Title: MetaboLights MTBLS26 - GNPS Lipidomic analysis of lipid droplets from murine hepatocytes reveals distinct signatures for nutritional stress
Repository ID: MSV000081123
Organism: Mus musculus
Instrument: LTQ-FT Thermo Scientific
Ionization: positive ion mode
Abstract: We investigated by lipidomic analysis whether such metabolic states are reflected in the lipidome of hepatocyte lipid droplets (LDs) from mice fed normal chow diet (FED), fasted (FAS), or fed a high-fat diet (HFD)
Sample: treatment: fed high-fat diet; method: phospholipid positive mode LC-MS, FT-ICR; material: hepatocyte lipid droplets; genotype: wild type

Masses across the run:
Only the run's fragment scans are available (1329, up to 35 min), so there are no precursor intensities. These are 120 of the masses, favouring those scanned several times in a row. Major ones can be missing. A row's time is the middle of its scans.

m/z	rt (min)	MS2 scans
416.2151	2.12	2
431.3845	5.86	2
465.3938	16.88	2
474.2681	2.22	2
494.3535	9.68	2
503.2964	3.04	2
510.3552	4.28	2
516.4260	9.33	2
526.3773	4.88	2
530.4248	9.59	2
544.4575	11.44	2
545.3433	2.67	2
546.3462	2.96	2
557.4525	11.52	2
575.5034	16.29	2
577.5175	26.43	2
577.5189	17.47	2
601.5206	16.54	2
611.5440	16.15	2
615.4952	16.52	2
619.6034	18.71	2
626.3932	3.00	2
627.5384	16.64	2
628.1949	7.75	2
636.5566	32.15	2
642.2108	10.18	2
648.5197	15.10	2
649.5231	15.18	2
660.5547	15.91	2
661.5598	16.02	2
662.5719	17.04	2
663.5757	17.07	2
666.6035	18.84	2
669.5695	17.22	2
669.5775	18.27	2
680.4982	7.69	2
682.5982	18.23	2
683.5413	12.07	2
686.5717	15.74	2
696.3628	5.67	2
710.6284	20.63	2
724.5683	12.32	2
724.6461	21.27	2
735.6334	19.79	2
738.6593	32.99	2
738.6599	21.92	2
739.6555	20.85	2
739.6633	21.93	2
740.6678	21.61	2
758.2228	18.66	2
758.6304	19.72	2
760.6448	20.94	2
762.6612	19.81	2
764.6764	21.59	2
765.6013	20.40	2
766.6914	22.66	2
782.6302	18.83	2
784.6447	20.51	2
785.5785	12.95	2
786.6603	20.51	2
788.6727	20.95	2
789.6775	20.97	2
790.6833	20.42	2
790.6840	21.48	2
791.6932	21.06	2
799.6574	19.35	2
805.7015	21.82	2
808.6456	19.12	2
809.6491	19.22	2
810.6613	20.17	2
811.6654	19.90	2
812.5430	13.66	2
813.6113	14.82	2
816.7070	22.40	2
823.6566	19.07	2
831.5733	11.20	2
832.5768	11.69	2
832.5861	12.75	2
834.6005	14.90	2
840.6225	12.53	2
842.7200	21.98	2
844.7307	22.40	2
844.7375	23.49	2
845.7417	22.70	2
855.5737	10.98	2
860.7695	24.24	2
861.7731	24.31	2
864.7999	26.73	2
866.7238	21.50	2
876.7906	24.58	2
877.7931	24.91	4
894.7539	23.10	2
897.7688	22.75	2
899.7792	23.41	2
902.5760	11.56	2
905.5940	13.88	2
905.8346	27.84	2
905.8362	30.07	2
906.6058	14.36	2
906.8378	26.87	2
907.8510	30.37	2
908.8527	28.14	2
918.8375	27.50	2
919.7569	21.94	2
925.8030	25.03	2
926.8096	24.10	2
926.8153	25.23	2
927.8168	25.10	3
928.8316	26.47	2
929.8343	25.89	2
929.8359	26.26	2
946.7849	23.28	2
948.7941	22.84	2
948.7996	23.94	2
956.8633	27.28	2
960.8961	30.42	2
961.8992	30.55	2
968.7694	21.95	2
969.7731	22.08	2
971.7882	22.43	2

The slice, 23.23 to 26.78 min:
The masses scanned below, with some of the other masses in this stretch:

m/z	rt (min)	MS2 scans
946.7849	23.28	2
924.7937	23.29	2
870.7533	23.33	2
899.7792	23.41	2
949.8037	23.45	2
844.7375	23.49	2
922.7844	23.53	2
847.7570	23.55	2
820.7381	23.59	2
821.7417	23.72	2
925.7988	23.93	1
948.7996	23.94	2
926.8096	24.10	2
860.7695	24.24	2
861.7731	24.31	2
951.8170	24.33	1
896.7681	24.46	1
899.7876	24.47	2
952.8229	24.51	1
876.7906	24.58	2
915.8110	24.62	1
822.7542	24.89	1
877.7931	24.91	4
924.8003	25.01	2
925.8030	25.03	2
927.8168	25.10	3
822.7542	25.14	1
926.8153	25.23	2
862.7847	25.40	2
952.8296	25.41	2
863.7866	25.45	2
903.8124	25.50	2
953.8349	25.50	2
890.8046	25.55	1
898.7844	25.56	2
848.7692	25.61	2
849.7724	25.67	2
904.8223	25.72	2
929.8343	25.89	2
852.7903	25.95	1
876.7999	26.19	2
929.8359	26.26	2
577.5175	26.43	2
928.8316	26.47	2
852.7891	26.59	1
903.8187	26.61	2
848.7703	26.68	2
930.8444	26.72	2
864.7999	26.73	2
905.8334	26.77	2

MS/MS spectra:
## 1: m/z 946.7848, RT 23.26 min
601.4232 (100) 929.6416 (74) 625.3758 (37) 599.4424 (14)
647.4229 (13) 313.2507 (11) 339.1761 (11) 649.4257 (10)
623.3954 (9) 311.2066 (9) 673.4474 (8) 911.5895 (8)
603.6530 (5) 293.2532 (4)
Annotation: Tentative composition C61H104NO6+. Some main peaks are unassigned, so the spectrum may be mixed.

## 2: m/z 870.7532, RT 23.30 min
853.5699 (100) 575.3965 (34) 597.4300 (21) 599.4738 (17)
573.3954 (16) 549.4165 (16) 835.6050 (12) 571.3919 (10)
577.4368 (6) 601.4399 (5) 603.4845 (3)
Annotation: Tentative composition C55H100NO6+. Some main peaks are unassigned, so the spectrum may be mixed.

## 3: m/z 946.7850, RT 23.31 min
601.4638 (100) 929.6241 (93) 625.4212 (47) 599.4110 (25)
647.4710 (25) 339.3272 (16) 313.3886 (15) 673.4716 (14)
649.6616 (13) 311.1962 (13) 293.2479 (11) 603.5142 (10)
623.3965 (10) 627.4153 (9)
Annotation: Tentative composition C61H104NO6+.

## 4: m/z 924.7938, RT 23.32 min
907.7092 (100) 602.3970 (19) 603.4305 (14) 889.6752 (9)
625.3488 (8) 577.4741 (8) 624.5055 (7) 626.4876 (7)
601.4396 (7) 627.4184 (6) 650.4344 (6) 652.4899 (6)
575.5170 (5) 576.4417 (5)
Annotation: Tentative composition C59H106NO6+. This scan alone may not settle the call. Some main peaks are unassigned, so the spectrum may be mixed.

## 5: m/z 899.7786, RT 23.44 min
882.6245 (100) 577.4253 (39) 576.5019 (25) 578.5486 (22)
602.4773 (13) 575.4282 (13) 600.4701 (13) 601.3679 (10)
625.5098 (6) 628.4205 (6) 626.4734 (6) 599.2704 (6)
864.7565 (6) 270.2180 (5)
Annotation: Tentative composition C56H103N2O6+. Another ion of the same compound would help confirm this.
Peak assignments: 575.4282 C35H59O6+ | 576.5019 C36H66NO4+ | 577.4253 C33H57N2O6+ | 578.5486 C37H72NO3+ | 602.4773 C37H64NO5+ | 625.5098 C36H69N2O6+

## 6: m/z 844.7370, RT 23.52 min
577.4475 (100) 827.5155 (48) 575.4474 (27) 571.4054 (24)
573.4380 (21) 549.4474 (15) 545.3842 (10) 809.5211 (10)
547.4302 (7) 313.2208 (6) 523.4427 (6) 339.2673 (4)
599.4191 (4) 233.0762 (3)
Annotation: Tentative composition C51H99NNaO6+. Another ion of the same compound would help confirm this.
Peak assignments: 547.4302 C32H60NaO5+ | 577.4475 C33H62NaO6+

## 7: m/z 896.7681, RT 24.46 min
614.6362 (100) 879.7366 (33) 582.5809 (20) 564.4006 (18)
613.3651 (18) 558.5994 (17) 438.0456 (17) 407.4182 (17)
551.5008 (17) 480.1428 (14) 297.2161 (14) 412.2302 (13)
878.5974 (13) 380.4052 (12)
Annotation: Tentative composition C57H102NO6+.
Peak assignments: 551.5008 C35H67O4+ | 558.5994 C39H76N+ | 582.5809 C37H76NO3+ | 879.7366 C57H99O6+ loss of NH3

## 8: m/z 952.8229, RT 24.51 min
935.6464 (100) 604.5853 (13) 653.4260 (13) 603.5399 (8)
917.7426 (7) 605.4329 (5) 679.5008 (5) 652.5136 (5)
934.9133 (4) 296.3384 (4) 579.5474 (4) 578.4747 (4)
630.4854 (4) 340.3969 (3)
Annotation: Tentative composition C61H110NO6+. This scan alone may not settle the call. Some main peaks are unassigned, so the spectrum may be mixed.

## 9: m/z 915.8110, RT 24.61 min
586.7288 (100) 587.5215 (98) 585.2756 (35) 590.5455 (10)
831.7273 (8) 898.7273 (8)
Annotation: Tentative composition C57H107N2O6+. Another ion of the same compound would help confirm this.

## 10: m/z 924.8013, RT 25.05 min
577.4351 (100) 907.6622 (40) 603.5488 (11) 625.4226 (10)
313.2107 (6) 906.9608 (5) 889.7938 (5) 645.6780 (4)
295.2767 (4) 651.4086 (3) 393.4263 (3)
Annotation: Tentative composition C59H106NO6+.
Peak assignments: 603.5488 C43H71O+

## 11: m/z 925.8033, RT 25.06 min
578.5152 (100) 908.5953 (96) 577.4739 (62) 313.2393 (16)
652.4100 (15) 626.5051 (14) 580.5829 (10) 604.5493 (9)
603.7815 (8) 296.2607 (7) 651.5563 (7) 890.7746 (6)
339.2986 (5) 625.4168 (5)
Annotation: Tentative composition C59H106NO6+. What was isolated is the M+1 isotope of that ion.

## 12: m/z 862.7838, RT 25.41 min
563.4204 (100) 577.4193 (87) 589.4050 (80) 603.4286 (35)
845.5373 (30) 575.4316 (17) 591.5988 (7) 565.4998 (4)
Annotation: Tentative composition C54H104NO6+. This scan alone may not settle the call. Some main peaks are unassigned, so the spectrum may be mixed.

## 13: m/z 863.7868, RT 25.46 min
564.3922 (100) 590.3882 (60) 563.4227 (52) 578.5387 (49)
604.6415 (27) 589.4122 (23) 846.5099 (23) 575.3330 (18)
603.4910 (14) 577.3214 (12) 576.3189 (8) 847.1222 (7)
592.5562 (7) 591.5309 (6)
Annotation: Tentative composition C54H104NO6+. What was isolated is the M+1 isotope of that ion.

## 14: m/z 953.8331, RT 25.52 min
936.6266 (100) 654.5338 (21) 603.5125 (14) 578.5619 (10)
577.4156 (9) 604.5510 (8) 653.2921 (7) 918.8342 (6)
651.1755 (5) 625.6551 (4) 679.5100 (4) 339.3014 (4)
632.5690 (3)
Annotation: Tentative composition C61H110NO6+. What was isolated is the M+1 isotope of that ion.

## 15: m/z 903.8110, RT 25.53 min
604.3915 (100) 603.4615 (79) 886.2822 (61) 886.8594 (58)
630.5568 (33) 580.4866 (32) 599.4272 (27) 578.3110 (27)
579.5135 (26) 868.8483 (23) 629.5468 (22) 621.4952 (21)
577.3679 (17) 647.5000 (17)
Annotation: Tentative composition C57H108NO6+. What was isolated is the M+1 isotope of that ion.

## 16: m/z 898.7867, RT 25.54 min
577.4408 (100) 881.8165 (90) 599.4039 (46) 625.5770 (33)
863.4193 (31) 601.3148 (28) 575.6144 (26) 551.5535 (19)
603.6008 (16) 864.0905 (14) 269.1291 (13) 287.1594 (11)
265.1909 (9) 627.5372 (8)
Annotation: Tentative composition C57H104NO6+. Some main peaks are unassigned, so the spectrum may be mixed.

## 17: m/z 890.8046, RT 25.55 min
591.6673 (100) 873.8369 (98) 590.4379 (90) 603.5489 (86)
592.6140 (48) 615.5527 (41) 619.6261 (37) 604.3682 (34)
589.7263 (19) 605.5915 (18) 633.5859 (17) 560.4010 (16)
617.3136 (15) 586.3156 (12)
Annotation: Tentative composition C56H106NO6+. What was isolated is the M+2 isotope of that ion.

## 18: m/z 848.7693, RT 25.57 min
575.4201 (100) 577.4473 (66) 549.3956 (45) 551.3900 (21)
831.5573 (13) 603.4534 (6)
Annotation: The ion is C53H102NO6+. This scan alone may not settle the call. Some main peaks are unassigned, so the spectrum may be mixed.

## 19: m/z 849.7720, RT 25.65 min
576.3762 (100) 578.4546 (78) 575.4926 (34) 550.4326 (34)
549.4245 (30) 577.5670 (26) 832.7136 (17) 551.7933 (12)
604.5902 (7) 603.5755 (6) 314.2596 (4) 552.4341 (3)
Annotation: Tentative composition C53H102NO6+. What was isolated is the M+1 isotope of that ion.

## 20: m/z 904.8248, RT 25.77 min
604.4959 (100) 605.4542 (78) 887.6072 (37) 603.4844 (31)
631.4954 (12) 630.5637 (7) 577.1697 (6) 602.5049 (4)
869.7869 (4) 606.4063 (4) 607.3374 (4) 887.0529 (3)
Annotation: Tentative composition C57H110NO6+. This scan alone may not settle the call. Some main peaks are unassigned, so the spectrum may be mixed.

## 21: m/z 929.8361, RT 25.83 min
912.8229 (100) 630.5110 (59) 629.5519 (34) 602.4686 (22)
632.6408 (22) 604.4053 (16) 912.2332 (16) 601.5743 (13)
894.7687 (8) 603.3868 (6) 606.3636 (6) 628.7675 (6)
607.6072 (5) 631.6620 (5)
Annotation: Tentative composition C59H110NO6+. What was isolated is the M+1 isotope of that ion.

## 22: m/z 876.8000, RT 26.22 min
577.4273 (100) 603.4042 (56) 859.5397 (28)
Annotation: Tentative composition C55H106NO6+. Some main peaks are unassigned, so the spectrum may be mixed.

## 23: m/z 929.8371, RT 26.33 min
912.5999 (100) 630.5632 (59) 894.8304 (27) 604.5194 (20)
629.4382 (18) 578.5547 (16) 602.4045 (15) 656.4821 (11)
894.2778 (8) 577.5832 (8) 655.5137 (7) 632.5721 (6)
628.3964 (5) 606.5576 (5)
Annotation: Tentative composition C59H110NO6+. What was isolated is the M+1 isotope of that ion.

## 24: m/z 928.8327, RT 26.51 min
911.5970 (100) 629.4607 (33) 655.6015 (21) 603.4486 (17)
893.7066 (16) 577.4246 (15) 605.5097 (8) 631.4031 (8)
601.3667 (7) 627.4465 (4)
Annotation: Tentative composition C59H110NO6+. Some main peaks are unassigned, so the spectrum may be mixed.

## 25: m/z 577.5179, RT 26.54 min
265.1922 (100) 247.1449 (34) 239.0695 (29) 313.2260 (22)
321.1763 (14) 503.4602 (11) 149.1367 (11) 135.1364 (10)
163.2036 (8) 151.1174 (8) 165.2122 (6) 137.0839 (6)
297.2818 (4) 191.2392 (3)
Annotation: Tentative composition C37H69O4+. Some main peaks are unassigned, so the spectrum may be mixed.

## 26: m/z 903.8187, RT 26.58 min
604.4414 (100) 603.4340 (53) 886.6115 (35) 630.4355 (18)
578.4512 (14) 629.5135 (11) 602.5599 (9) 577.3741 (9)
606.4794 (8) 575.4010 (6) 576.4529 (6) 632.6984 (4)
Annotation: Tentative composition C57H108NO6+. What was isolated is the M+1 isotope of that ion.

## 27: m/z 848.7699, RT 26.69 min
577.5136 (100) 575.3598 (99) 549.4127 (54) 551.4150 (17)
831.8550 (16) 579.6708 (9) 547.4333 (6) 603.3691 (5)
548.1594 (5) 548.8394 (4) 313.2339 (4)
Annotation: Tentative composition C53H102NO6+.

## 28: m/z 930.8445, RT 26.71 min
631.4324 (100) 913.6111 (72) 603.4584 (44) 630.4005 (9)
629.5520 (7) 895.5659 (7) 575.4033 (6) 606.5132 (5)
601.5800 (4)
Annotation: Tentative composition C59H112NO6+. Some main peaks are unassigned, so the spectrum may be mixed.

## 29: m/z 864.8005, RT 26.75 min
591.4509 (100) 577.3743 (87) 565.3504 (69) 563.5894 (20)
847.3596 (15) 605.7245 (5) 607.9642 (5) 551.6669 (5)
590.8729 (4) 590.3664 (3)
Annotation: The ion is C54H106NO6+. This scan alone may not settle the call. Some main peaks are unassigned, so the spectrum may be mixed.

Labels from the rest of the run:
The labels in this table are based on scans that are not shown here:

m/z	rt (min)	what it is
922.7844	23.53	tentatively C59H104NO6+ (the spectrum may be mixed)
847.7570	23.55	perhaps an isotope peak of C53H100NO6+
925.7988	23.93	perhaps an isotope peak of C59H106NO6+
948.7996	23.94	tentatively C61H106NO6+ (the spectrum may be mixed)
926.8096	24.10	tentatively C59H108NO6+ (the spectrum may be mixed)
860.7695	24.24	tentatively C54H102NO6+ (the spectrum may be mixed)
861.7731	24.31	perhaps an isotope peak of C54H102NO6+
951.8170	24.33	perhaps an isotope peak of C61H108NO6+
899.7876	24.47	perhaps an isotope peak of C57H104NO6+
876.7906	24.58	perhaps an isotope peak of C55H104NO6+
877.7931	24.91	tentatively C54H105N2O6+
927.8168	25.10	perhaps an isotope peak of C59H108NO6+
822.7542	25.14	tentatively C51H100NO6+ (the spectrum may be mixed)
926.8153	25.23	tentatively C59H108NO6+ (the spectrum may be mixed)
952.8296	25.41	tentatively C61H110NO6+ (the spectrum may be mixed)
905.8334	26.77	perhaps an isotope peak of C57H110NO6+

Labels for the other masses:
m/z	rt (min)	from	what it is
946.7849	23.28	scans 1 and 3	tentatively C61H104NO6+ (the spectrum may be mixed)
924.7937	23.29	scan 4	tentatively C59H106NO6+ (the spectrum may be mixed)
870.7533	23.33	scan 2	tentatively C55H100NO6+ (the spectrum may be mixed)
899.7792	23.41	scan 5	tentatively C56H103N2O6+
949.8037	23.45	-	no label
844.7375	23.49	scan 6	tentatively C51H99NNaO6+
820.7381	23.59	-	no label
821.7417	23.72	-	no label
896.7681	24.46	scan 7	tentatively C57H102NO6+
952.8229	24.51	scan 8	tentatively C61H110NO6+ (the spectrum may be mixed)
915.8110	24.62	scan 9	tentatively C57H107N2O6+
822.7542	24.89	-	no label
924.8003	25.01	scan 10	tentatively C59H106NO6+
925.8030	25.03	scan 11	perhaps an isotope peak of C59H106NO6+
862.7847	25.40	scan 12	tentatively C54H104NO6+ (the spectrum may be mixed)
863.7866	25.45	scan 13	perhaps an isotope peak of C54H104NO6+
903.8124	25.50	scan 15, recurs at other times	perhaps an isotope peak of C57H108NO6+ (perhaps background, or a peak's tail)
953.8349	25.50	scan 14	perhaps an isotope peak of C61H110NO6+
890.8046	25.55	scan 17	perhaps an isotope peak of C56H106NO6+
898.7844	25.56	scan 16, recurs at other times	tentatively C57H104NO6+ (the spectrum may be mixed) (perhaps background, or a peak's tail)
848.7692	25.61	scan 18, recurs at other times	probably C53H102NO6+ (the spectrum may be mixed) (perhaps background, or a peak's tail)
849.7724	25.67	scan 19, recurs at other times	perhaps an isotope peak of C53H102NO6+ (perhaps background, or a peak's tail)
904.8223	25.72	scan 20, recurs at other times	tentatively C57H110NO6+ (the spectrum may be mixed) (perhaps background, or a peak's tail)
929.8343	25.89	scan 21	perhaps an isotope peak of C59H110NO6+
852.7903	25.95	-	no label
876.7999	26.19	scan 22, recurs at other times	tentatively C55H106NO6+ (the spectrum may be mixed) (perhaps background, or a peak's tail)
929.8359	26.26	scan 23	perhaps an isotope peak of C59H110NO6+
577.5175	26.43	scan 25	tentatively C37H69O4+ (the spectrum may be mixed)
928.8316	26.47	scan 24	tentatively C59H110NO6+ (the spectrum may be mixed)
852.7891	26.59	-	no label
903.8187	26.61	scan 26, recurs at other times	perhaps an isotope peak of C57H108NO6+ (perhaps background, or a peak's tail)
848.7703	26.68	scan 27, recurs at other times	tentatively C53H102NO6+ (perhaps background, or a peak's tail)
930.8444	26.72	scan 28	tentatively C59H112NO6+ (the spectrum may be mixed)
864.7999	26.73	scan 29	probably C54H106NO6+ (the spectrum may be mixed)